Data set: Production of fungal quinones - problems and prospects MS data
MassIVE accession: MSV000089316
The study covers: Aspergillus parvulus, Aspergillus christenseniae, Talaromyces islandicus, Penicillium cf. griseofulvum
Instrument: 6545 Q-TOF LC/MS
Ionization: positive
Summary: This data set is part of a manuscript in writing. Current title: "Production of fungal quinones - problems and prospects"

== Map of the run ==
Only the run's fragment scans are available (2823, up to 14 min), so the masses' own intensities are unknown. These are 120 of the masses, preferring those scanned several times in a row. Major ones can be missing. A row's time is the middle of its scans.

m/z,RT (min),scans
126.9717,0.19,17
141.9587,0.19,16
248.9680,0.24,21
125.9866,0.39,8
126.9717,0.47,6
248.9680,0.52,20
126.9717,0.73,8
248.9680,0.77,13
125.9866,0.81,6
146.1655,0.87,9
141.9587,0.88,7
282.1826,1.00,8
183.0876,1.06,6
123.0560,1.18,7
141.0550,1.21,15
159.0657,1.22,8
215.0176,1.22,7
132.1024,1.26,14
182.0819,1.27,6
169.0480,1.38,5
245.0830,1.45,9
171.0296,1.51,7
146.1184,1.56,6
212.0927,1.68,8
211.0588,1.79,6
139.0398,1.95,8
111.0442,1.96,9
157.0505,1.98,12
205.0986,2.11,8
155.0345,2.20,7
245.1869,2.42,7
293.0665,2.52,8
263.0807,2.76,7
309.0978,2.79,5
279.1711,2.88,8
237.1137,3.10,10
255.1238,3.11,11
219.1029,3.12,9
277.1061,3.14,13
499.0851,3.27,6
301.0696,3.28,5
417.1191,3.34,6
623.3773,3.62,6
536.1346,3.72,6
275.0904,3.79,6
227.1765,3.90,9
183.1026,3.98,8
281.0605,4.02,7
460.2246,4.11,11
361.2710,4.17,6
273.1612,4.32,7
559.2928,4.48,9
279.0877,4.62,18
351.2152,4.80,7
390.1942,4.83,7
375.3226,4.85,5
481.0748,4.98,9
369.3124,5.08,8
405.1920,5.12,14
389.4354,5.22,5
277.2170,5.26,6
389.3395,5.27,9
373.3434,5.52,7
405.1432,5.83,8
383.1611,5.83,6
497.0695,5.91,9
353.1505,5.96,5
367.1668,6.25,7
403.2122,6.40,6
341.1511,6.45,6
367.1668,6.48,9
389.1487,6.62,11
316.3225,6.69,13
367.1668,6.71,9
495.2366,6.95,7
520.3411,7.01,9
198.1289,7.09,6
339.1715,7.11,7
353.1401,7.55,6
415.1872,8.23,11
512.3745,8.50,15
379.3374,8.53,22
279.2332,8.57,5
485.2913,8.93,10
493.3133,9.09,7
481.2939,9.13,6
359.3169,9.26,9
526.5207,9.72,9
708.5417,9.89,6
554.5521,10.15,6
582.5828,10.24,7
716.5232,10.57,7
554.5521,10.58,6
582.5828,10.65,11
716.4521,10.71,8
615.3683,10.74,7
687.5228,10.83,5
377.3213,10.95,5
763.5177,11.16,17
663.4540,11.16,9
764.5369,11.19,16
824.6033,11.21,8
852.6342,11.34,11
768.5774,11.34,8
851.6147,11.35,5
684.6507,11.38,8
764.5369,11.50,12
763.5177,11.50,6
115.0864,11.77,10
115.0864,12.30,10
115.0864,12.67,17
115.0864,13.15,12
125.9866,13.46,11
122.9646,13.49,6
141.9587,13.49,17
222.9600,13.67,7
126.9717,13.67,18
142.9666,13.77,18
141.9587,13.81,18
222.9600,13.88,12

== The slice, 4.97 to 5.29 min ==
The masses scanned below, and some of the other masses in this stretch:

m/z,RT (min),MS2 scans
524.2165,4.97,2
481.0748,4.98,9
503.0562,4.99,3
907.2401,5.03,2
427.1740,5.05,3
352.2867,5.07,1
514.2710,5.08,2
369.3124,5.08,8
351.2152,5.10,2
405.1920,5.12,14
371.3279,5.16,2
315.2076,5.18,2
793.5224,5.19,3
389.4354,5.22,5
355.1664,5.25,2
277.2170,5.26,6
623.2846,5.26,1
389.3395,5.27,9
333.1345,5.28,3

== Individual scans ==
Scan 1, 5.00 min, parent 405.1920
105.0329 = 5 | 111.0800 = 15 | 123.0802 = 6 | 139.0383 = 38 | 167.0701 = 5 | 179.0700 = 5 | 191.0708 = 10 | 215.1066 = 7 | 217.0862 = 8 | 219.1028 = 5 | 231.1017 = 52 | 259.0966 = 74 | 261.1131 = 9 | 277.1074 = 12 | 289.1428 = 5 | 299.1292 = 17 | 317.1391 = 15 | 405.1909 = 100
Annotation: Ion C22H29O7+, likely [M+H]+ of C22H28O7; structure open. Estimated probability 0.97. Likely class: Furofurans.
Annotated peaks: 105.0329 C7H5O+ | 111.0800 C7H11O+ | 123.0802 C8H11O+ | 139.0383 C7H7O3+ | 167.0701 C9H11O3+ | 179.0700 C10H11O3+ | 191.0708 C11H11O3+ | 215.1066 C14H15O2+ | 217.0862 C13H13O3+ | 219.1028 C13H15O3+ | 231.1017 C14H15O3+ | 259.0966 C15H15O4+ | 261.1131 C15H17O4+ | 277.1074 C15H17O5+ | 289.1428 C17H21O4+ | 299.1292 C18H19O4+ | 317.1391 C18H21O5+ | 405.1909 precursor
Ranked candidates for C22H28O7 [M+H]+: 0.12 Asteltoxin C, COc1cc(=O)oc(C=CC=CC=CC2OC3OC(C)C(C)(O)C3(C)C2O)c1C | 0.88 not listed

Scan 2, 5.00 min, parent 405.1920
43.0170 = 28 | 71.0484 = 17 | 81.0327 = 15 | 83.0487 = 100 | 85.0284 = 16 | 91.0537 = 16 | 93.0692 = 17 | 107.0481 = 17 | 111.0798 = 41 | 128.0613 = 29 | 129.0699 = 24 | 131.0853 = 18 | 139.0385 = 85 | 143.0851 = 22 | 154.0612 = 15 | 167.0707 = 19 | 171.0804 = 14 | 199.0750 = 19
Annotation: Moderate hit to Asteltoxin C, COc1cc(=O)oc(C=CC=CC=CC2OC3OC(C)C(C)(O)C3(C)C2O)c1C; C22H28O7 as [M+H]+. The formula is firmer than the structure. Class: Furofurans.
Annotated peaks: 43.0170 C2H3O+ | 71.0484 C4H7O+ | 81.0327 C5H5O+ | 83.0487 C5H7O+ | 85.0284 C4H5O2+ | 91.0537 C7H7+ | 93.0692 C7H9+ | 107.0481 C7H7O+ | 111.0798 C7H11O+ | 129.0699 C10H9+ | 131.0853 C10H11+ | 139.0385 C7H7O3+ | 143.0851 C11H11+ | 167.0707 C9H11O3+ | 171.0804 C12H11O+

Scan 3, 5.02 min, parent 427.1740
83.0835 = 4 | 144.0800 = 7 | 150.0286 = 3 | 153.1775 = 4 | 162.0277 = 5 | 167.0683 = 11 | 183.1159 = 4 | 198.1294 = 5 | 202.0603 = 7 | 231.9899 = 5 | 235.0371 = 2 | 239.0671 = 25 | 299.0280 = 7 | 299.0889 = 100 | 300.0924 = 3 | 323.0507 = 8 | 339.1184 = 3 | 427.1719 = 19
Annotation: Elutes with scan 2, and the two masses fit one molecule, C22H28O7, as [M+H]+ there and [M+Na]+ here. Tentatively Asteltoxin C, COc1cc(=O)oc(C=CC=CC=CC2OC3OC(C)C(C)(O)C3(C)C2O)c1C or a related isomer (C22H28O7, [M+Na]+). Estimated probability 0.55.
Annotated peaks: 183.1159 C14H15+ | 427.1719 precursor
Ranked candidates for C22H28O7 [M+Na]+: 0.32 Asteltoxin C, COc1cc(=O)oc(C=CC=CC=CC2OC3OC(C)C(C)(O)C3(C)C2O)c1C | 0.68 not listed

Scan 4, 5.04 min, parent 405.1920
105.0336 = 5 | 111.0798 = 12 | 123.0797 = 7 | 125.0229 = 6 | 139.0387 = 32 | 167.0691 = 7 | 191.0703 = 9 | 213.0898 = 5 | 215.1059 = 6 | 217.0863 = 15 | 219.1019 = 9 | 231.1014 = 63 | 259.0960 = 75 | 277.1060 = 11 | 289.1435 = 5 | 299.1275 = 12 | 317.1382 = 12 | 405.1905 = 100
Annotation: Ion C22H29O7+, likely [M+H]+ of C22H28O7; structure open. Estimated probability 0.98. Likely class: Furofurans.
Annotated peaks: 105.0336 C7H5O+ | 111.0798 C7H11O+ | 123.0797 C8H11O+ | 125.0229 C6H5O3+ | 139.0387 C7H7O3+ | 167.0691 C9H11O3+ | 191.0703 C11H11O3+ | 213.0898 C14H13O2+ | 215.1059 C14H15O2+ | 217.0863 C13H13O3+ | 219.1019 C13H15O3+ | 231.1014 C14H15O3+ | 259.0960 C15H15O4+ | 277.1060 C15H17O5+ | 289.1435 C17H21O4+ | 299.1275 C18H19O4+ | 317.1382 C18H21O5+ | 405.1905 precursor
Ranked candidates for C22H28O7 [M+H]+: 0.12 Asteltoxin C, COc1cc(=O)oc(C=CC=CC=CC2OC3OC(C)C(C)(O)C3(C)C2O)c1C | 0.88 not listed

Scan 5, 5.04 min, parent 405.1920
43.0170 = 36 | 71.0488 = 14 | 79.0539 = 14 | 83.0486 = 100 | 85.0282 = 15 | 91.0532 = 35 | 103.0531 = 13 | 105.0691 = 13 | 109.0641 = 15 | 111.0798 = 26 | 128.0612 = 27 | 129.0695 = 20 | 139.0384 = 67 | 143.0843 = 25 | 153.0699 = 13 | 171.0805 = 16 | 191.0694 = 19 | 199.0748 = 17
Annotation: Tentative: Asteltoxin C (C22H28O7, [M+H]+), COc1cc(=O)oc(C=CC=CC=CC2OC3OC(C)C(C)(O)C3(C)C2O)c1C, or a close isomer. (Organoheterocyclic compounds > Furofurans).
Annotated peaks: 43.0170 C2H3O+ | 71.0488 C4H7O+ | 79.0539 C6H7+ | 83.0486 C5H7O+ | 85.0282 C4H5O2+ | 91.0532 C7H7+ | 103.0531 C8H7+ | 105.0691 C8H9+ | 109.0641 C7H9O+ | 111.0798 C7H11O+ | 129.0695 C10H9+ | 139.0384 C7H7O3+ | 143.0843 C11H11+ | 153.0699 C12H9+ | 171.0805 C12H11O+ | 191.0694 C11H11O3+

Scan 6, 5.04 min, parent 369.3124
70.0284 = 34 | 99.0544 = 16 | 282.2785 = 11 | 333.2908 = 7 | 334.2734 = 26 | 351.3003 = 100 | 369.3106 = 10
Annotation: Ion C21H41N2O3+, likely [M+H]+ of C21H40N2O3; structure open. Estimated probability 0.89.
Annotated peaks: 70.0284 C3H4NO+ | 99.0544 C4H7N2O+ | 282.2785 C18H36NO+ | 333.2908 C21H37N2O+ | 334.2734 C21H36NO2+ | 351.3003 C21H39N2O2+ | 369.3106 precursor

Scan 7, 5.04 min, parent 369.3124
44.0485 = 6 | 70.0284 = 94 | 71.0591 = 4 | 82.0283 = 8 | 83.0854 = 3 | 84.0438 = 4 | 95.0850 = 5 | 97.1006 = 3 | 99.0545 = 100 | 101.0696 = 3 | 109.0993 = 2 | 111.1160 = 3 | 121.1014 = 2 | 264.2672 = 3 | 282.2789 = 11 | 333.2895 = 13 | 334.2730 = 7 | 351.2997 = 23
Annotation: Ion C21H41N2O3+, likely [M+H]+ of C21H40N2O3; structure open. Estimated probability 0.84.
Annotated peaks: 44.0485 C2H6N+ | 70.0284 C3H4NO+ | 71.0591 C3H7N2+ | 82.0283 C4H4NO+ | 95.0850 C7H11+ | 99.0545 C4H7N2O+ | 282.2789 C18H36NO+ | 333.2895 C21H37N2O+ | 334.2730 C21H36NO2+ | 351.2997 C21H39N2O2+

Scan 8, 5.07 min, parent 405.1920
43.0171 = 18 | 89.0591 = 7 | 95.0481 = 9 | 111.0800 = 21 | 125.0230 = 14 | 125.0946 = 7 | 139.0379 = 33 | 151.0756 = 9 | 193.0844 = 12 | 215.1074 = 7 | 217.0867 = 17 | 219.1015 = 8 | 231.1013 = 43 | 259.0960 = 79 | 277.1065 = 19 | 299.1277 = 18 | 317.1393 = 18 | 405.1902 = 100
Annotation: Ion C22H29O7+, likely [M+H]+ of C22H28O7; structure open. Estimated probability 0.96. Likely class: Furofurans.
Annotated peaks: 43.0171 C2H3O+ | 89.0591 C4H9O2+ | 95.0481 C6H7O+ | 111.0800 C7H11O+ | 125.0230 C6H5O3+ | 125.0946 C8H13O+ | 139.0379 C7H7O3+ | 151.0756 C9H11O2+ | 193.0844 C11H13O3+ | 215.1074 C14H15O2+ | 217.0867 C13H13O3+ | 219.1015 C13H15O3+ | 231.1013 C14H15O3+ | 259.0960 C15H15O4+ | 277.1065 C15H17O5+ | 299.1277 C18H19O4+ | 317.1393 C18H21O5+ | 405.1902 precursor
Ranked candidates for C22H28O7 [M+H]+: 0.12 Asteltoxin C, COc1cc(=O)oc(C=CC=CC=CC2OC3OC(C)C(C)(O)C3(C)C2O)c1C | 0.88 not listed

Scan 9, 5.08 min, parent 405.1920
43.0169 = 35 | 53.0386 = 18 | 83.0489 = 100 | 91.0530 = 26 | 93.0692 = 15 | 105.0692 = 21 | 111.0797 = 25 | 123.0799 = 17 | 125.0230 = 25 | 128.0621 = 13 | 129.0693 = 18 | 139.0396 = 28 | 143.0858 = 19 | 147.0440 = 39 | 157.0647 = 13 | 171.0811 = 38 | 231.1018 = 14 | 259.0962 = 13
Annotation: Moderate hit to Asteltoxin C, COc1cc(=O)oc(C=CC=CC=CC2OC3OC(C)C(C)(O)C3(C)C2O)c1C; C22H28O7 as [M+H]+. The formula is firmer than the structure. Compound class: Organoheterocyclic compounds / Furofurans.
Annotated peaks: 43.0169 C2H3O+ | 53.0386 C4H5+ | 83.0489 C5H7O+ | 91.0530 C7H7+ | 93.0692 C7H9+ | 105.0692 C8H9+ | 111.0797 C7H11O+ | 123.0799 C8H11O+ | 129.0693 C10H9+ | 139.0396 C7H7O3+ | 143.0858 C11H11+ | 147.0440 C9H7O2+ | 157.0647 C11H9O+ | 171.0811 C12H11O+

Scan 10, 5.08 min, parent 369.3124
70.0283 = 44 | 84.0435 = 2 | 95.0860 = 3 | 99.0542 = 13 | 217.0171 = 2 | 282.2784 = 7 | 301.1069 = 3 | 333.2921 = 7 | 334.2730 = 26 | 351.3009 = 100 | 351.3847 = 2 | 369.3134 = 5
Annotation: Ion C21H41N2O3+, likely [M+H]+ of C21H40N2O3; structure open. Estimated probability 0.89.
Annotated peaks: 70.0283 C3H4NO+ | 99.0542 C4H7N2O+ | 282.2784 C18H36NO+ | 334.2730 C21H36NO2+ | 351.3009 C21H39N2O2+ | 369.3134 precursor

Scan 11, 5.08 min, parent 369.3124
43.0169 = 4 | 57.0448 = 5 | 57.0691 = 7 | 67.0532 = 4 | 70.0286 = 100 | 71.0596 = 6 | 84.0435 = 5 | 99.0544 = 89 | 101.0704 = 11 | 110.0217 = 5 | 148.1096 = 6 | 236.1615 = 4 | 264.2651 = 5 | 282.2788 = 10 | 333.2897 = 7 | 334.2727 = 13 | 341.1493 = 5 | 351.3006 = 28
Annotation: Ion C21H41N2O3+, likely [M+H]+ of C21H40N2O3; structure open. Estimated probability 0.82.
Annotated peaks: 57.0448 C2H5N2+ | 57.0691 C4H9+ | 70.0286 C3H4NO+ | 71.0596 C3H7N2+ | 84.0435 C4H6NO+ | 99.0544 C4H7N2O+ | 101.0704 C4H9N2O+ | 110.0217 C5H4NO2+ | 264.2651 C18H34N+ | 282.2788 C18H36NO+ | 333.2897 C21H37N2O+ | 334.2727 C21H36NO2+ | 351.3006 C21H39N2O2+

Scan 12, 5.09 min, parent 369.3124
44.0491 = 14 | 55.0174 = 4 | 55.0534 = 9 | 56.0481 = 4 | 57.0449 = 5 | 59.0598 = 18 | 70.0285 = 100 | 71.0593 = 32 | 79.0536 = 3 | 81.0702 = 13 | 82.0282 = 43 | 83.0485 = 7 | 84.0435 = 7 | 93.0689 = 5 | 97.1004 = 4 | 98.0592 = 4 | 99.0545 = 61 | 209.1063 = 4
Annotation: Tentative composition C21H41N2O3+. Estimated probability 0.53.
Annotated peaks: 44.0491 C2H6N+ | 55.0174 C3H3O+ | 55.0534 C4H7+ | 56.0481 C3H6N+ | 57.0449 C2H5N2+ | 59.0598 C2H7N2+ | 70.0285 C3H4NO+ | 71.0593 C3H7N2+ | 81.0702 C6H9+ | 82.0282 C4H4NO+ | 83.0485 C5H7O+ | 84.0435 C4H6NO+ | 93.0689 C7H9+ | 98.0592 C5H8NO+ | 99.0545 C4H7N2O+

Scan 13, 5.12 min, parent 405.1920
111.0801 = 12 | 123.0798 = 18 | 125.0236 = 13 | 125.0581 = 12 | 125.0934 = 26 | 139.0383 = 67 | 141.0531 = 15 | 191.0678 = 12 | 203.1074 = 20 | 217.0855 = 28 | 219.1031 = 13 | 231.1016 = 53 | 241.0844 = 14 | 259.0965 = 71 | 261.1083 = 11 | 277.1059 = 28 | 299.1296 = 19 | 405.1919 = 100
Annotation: Ion C22H29O7+, likely [M+H]+ of C22H28O7; structure open. Estimated probability 0.93. Likely class: Furofurans.
Annotated peaks: 111.0801 C7H11O+ | 123.0798 C8H11O+ | 125.0236 C6H5O3+ | 125.0581 C7H9O2+ | 139.0383 C7H7O3+ | 141.0531 C7H9O3+ | 191.0678 C11H11O3+ | 203.1074 C13H15O2+ | 217.0855 C13H13O3+ | 231.1016 C14H15O3+ | 241.0844 C15H13O3+ | 259.0965 C15H15O4+ | 277.1059 C15H17O5+ | 405.1919 precursor
Ranked candidates for C22H28O7 [M+H]+: 0.12 Asteltoxin C, COc1cc(=O)oc(C=CC=CC=CC2OC3OC(C)C(C)(O)C3(C)C2O)c1C | 0.88 not listed

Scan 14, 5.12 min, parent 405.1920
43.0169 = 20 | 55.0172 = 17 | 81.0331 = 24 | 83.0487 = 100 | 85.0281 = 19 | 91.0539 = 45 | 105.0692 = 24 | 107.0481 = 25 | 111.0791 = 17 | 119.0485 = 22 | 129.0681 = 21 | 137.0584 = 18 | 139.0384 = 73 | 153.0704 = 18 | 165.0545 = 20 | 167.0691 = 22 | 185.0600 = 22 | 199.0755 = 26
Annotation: Ion C22H29O7+, likely [M+H]+ of C22H28O7; structure open. Estimated probability 0.99.
Annotated peaks: 43.0169 C2H3O+ | 55.0172 C3H3O+ | 81.0331 C5H5O+ | 83.0487 C5H7O+ | 85.0281 C4H5O2+ | 91.0539 C7H7+ | 105.0692 C8H9+ | 107.0481 C7H7O+ | 111.0791 C7H11O+ | 119.0485 C8H7O+ | 129.0681 C10H9+ | 137.0584 C8H9O2+ | 139.0384 C7H7O3+ | 153.0704 C12H9+ | 165.0545 C9H9O3+ | 167.0691 C9H11O3+ | 185.0600 C12H9O2+ | 199.0755 C13H11O2+
Ranked candidates for C22H28O7 [M+H]+: 0.09 Asteltoxin C, COc1cc(=O)oc(C=CC=CC=CC2OC3OC(C)C(C)(O)C3(C)C2O)c1C | 0.04 COc1cc(=O)oc(C=CC=CC=CC2OC3(C)C(C)OC(C)(C2O)C3O)c1C | 0.87 not listed

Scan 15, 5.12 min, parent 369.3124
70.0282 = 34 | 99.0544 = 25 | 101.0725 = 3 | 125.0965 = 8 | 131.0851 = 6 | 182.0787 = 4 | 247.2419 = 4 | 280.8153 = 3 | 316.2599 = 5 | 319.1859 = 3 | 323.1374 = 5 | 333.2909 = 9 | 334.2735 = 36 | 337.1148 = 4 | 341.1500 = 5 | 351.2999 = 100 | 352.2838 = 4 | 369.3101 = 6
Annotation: Ion C21H41N2O3+, likely [M+H]+ of C21H40N2O3; structure open. Estimated probability 0.86.
Annotated peaks: 70.0282 C3H4NO+ | 99.0544 C4H7N2O+ | 125.0965 C8H13O+ | 131.0851 C10H11+ | 247.2419 C18H31+ | 316.2599 C21H34NO+ | 333.2909 C21H37N2O+ | 334.2735 C21H36NO2+ | 351.2999 C21H39N2O2+ | 352.2838 C21H38NO3+ | 369.3101 precursor

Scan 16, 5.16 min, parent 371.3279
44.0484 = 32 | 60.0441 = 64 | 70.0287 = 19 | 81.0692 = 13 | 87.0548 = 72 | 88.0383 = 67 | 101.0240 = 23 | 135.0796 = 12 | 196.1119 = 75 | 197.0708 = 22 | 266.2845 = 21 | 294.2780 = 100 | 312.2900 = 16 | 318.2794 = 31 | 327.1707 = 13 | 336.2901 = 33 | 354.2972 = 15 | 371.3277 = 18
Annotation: The ion is C21H43N2O3+. Estimated probability 1.00.
Annotated peaks: 44.0484 C2H6N+ | 60.0441 C2H6NO+ | 70.0287 C3H4NO+ | 81.0692 C6H9+ | 87.0548 C3H7N2O+ | 88.0383 C3H6NO2+ | 101.0240 C4H5O3+ | 135.0796 C9H11O+ | 266.2845 C18H36N+ | 294.2780 C19H36NO+ | 312.2900 C19H38NO2+ | 318.2794 C21H36NO+ | 336.2901 C21H38NO2+ | 354.2972 C21H40NO3+ | 371.3277 precursor

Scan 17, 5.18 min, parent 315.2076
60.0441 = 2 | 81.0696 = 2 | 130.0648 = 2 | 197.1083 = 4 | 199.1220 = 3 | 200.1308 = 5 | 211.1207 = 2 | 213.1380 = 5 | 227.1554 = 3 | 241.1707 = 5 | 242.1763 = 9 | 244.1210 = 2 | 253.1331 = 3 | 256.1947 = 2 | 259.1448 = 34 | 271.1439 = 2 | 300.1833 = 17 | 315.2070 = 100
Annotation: The ion is C19H27N2O2+. Estimated probability 0.99.
Annotated peaks: 60.0441 C2H6NO+ | 81.0696 C6H9+ | 130.0648 C9H8N+ | 197.1083 C13H13N2+ | 199.1220 C13H15N2+ | 211.1207 C14H15N2+ | 213.1380 C14H17N2+ | 227.1554 C15H19N2+ | 241.1707 C16H21N2+ | 253.1331 C16H17N2O+ | 259.1448 C15H19N2O2+ | 271.1439 C16H19N2O2+ | 315.2070 precursor

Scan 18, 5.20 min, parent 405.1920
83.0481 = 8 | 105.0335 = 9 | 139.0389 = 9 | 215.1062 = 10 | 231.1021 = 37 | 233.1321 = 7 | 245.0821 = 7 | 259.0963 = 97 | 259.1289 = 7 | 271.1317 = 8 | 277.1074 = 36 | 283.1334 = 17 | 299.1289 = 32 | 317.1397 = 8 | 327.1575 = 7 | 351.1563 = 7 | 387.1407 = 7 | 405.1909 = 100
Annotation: Formula C22H28O7, ion [M+H]+. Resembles Asteltoxin C (C1(C=CC=CC=Cc2oc(=O)cc(OC)c2C)OC2OC(C)C(C)(O)C2(C)C1O) but not peak for peak; possibly an isomer. Compound class: Organoheterocyclic compounds / Furofurans.
Annotated peaks: 139.0389 C7H7O3+ | 215.1062 C14H15O2+ | 231.1021 C14H15O3+ | 259.0963 C15H15O4+ | 271.1317 C17H19O3+ | 277.1074 C15H17O5+ | 283.1334 C18H19O3+ | 299.1289 C18H19O4+ | 317.1397 C18H21O5+ | 327.1575 C20H23O4+ | 351.1563 C22H23O4+ | 405.1909 precursor

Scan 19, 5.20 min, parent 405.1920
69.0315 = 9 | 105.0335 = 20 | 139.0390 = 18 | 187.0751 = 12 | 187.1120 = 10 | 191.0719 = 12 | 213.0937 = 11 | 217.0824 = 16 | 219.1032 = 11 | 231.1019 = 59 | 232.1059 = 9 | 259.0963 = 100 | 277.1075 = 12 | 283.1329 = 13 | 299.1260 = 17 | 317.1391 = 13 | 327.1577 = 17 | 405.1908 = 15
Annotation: Tentative: Asteltoxin C (C22H28O7, [M+H]+), COc1cc(=O)oc(C=CC=CC=CC2OC3OC(C)C(C)(O)C3(C)C2O)c1C, or a close isomer. Compound class: Furofurans.
Annotated peaks: 139.0390 C7H7O3+ | 187.1120 C13H15O+ | 231.1019 C14H15O3+ | 259.0963 C15H15O4+ | 277.1075 C15H17O5+ | 283.1329 C18H19O3+ | 299.1260 C18H19O4+ | 317.1391 C18H21O5+ | 327.1577 C20H23O4+ | 405.1908 precursor

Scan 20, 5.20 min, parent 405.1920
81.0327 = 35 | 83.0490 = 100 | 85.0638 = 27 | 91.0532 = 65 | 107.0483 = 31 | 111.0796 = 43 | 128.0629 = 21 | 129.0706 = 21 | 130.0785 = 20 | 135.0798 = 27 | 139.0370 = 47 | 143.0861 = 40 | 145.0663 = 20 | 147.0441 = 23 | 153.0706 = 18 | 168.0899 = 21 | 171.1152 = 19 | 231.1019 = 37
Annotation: Ion C22H29O7+, likely [M+H]+ of C22H28O7; structure open. Estimated probability 0.99.
Annotated peaks: 81.0327 C5H5O+ | 83.0490 C5H7O+ | 85.0638 C5H9O+ | 91.0532 C7H7+ | 107.0483 C7H7O+ | 111.0796 C7H11O+ | 129.0706 C10H9+ | 135.0798 C9H11O+ | 139.0370 C7H7O3+ | 143.0861 C11H11+ | 147.0441 C9H7O2+ | 153.0706 C12H9+ | 171.1152 C13H15+ | 231.1019 C14H15O3+

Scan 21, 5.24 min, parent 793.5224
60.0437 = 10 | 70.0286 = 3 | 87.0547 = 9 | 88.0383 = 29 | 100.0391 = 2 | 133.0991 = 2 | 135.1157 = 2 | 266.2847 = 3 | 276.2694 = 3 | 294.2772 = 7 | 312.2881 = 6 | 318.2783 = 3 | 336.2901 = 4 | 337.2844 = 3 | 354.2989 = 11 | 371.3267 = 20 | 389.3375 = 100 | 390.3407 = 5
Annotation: Low-mass fragments fit 88.0383 C3H6NO2+, 87.0547 C3H7N2O+, 60.0437 C2H6NO+.

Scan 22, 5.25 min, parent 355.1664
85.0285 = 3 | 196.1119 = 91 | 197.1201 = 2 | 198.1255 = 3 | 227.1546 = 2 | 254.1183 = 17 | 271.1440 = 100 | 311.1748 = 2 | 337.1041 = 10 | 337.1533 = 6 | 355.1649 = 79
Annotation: Ion C20H23N2O4+, likely [M+H]+ of C20H22N2O4; structure open. Estimated probability 0.98.
Annotated peaks: 196.1119 C14H14N+ | 254.1183 C16H16NO2+ | 271.1440 C16H19N2O2+ | 337.1533 C20H21N2O3+ | 355.1649 precursor

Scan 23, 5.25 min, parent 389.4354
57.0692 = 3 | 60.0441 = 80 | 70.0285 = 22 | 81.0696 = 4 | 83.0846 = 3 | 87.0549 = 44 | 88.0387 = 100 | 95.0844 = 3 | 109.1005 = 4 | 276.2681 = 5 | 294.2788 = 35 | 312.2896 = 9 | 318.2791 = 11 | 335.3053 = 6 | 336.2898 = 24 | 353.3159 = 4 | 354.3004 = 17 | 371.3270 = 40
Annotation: Low-mass fragments fit 88.0387 C3H6NO2+, 87.0549 C3H7N2O+, 70.0285 C3H4NO+, 60.0441 C2H6NO+.

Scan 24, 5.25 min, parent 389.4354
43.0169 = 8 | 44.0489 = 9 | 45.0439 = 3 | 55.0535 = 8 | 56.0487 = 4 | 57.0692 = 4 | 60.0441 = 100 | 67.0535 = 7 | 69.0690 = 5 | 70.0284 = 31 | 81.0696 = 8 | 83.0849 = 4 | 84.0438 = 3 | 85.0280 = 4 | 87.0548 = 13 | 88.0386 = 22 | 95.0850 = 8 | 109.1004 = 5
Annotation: Low-mass fragments fit 88.0386 C3H6NO2+, 87.0548 C3H7N2O+, 81.0696 C6H9+, 70.0284 C3H4NO+, 60.0441 C2H6NO+, 55.0535 C4H7+, 44.0489 C2H6N+, 43.0169 C2H3O+.

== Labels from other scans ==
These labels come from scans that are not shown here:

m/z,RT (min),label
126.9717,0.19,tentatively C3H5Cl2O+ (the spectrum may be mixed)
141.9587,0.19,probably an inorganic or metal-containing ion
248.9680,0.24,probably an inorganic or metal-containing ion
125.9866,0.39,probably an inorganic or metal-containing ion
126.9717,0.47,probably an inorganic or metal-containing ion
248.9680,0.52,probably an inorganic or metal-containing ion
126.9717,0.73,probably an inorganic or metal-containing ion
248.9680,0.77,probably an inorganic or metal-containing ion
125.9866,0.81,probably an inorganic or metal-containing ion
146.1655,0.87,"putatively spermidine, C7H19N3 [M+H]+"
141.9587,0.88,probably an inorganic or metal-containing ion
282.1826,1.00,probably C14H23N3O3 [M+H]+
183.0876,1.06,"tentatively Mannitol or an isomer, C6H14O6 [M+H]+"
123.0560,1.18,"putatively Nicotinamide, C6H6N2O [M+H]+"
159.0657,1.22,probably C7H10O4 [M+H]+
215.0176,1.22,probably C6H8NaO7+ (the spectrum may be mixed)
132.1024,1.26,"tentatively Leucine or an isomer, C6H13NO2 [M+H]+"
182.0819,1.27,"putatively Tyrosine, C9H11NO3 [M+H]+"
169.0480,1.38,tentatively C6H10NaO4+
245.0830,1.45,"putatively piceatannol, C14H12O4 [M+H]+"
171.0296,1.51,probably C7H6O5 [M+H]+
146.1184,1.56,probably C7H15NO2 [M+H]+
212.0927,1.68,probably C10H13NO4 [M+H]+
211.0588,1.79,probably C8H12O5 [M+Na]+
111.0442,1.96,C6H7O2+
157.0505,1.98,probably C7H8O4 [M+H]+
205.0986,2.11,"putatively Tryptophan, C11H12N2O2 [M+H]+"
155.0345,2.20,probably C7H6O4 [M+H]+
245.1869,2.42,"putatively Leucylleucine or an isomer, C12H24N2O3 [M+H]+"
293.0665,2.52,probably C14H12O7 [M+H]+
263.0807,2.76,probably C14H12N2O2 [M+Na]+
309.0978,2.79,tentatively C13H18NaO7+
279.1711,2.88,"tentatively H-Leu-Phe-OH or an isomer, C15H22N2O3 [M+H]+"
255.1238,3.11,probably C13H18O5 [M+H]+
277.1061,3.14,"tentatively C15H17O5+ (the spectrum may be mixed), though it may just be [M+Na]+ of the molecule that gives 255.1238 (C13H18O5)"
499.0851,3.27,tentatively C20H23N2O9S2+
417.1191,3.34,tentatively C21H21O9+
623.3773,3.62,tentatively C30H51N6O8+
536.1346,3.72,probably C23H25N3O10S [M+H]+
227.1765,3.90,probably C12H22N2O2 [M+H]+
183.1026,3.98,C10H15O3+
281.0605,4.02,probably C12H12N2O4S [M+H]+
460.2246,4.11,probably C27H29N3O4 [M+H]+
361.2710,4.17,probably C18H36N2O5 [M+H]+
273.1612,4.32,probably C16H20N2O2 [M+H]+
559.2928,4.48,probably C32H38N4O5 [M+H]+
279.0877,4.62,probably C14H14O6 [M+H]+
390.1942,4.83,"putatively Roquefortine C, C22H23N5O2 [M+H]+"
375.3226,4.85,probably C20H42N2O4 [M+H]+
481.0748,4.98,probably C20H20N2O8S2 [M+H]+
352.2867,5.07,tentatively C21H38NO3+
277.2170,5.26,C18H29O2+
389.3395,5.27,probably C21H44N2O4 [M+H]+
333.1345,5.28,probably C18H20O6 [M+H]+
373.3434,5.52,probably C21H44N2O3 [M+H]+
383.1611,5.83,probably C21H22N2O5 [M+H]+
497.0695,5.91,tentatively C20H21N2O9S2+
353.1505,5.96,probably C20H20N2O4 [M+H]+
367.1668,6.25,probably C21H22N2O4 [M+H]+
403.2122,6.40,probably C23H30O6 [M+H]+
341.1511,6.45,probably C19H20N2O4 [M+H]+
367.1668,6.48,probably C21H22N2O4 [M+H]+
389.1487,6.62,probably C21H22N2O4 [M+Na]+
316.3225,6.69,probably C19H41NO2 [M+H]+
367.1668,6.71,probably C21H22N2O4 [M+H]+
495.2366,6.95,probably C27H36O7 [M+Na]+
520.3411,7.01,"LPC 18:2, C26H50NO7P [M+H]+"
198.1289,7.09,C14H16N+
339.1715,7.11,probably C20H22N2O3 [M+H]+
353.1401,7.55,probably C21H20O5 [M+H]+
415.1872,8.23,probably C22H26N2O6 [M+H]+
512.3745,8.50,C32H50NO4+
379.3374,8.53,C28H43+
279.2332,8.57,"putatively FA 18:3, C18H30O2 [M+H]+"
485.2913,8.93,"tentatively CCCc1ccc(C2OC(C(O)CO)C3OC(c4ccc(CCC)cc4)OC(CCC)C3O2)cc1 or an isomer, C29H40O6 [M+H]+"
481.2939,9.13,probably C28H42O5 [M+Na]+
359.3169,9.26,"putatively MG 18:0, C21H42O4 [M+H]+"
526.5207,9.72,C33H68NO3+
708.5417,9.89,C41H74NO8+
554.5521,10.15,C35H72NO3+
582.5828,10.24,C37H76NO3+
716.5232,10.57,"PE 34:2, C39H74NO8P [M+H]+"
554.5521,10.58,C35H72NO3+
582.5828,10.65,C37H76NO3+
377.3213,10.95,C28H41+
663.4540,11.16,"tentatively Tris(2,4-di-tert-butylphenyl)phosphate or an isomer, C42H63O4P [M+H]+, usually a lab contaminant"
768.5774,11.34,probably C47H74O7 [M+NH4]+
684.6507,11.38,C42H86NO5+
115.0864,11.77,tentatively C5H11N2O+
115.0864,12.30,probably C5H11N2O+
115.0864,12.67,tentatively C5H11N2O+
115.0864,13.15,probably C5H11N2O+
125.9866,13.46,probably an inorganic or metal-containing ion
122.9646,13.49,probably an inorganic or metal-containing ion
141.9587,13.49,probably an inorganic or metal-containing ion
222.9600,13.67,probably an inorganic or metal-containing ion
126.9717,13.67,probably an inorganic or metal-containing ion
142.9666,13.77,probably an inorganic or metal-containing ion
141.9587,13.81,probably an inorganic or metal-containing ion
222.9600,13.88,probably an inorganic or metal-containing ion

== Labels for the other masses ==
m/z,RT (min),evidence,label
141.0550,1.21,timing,probably [M+H-H2O]+ of the molecule that gives 159.0657 (C7H10O4)
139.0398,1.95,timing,probably [M+H-H2O]+ of the molecule that gives 157.0505 (C7H8O4)
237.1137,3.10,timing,probably [M+H-H2O]+ of the molecule that gives 255.1238 (C13H18O5)
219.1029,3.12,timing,probably [M+H-2H2O]+ of the molecule that gives 255.1238 (C13H18O5)
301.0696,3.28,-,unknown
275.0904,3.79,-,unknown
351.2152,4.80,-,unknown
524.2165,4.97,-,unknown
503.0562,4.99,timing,probably [M+Na]+ of the molecule that gives 481.0748 (C20H20N2O8S2)
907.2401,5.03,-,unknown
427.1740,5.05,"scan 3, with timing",probably [M+Na]+ of the molecule that gives 405.1920 (tentatively Asteltoxin C or an isomer)
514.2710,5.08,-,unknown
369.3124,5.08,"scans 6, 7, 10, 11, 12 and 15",probably C21H40N2O3 [M+H]+
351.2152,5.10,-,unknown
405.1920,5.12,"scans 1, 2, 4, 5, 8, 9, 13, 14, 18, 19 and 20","tentatively Asteltoxin C or an isomer, C22H28O7 [M+H]+"
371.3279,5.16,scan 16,C21H43N2O3+
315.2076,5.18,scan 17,C19H27N2O2+
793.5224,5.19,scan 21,unknown
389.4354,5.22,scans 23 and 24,unknown
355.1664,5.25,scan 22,probably C20H22N2O4 [M+H]+
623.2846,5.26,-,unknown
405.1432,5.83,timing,probably [M+Na]+ of the molecule that gives 383.1611 (C21H22N2O5)
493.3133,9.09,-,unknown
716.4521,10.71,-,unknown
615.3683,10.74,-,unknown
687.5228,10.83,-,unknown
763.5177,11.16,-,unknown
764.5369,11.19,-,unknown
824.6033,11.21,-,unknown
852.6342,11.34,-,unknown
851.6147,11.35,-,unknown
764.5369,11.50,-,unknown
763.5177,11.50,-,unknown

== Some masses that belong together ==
- At 1.22 min, 2 masses probably come from one molecule, C7H10O4: 159.0657 [M+H]+ and 141.0550 [M+H-H2O]+.
- At 1.98 min, 2 masses probably come from one molecule, C7H8O4: 157.0505 [M+H]+ and 139.0398 [M+H-H2O]+.
- At 3.11 min, 3 masses probably come from one molecule, C13H18O5: 255.1238 [M+H]+, 237.1137 [M+H-H2O]+ and 219.1029 [M+H-2H2O]+.
- At 4.98 min, 2 masses probably come from one molecule, C20H20N2O8S2: 481.0748 [M+H]+ and 503.0562 [M+Na]+.
- At 5.12 min, 2 masses probably come from one molecule, tentatively Asteltoxin C or an isomer (C22H28O7): 405.1920 [M+H]+ and 427.1740 [M+Na]+.
- At 5.83 min, 2 masses probably come from one molecule, C21H22N2O5: 383.1611 [M+H]+ and 405.1432 [M+Na]+.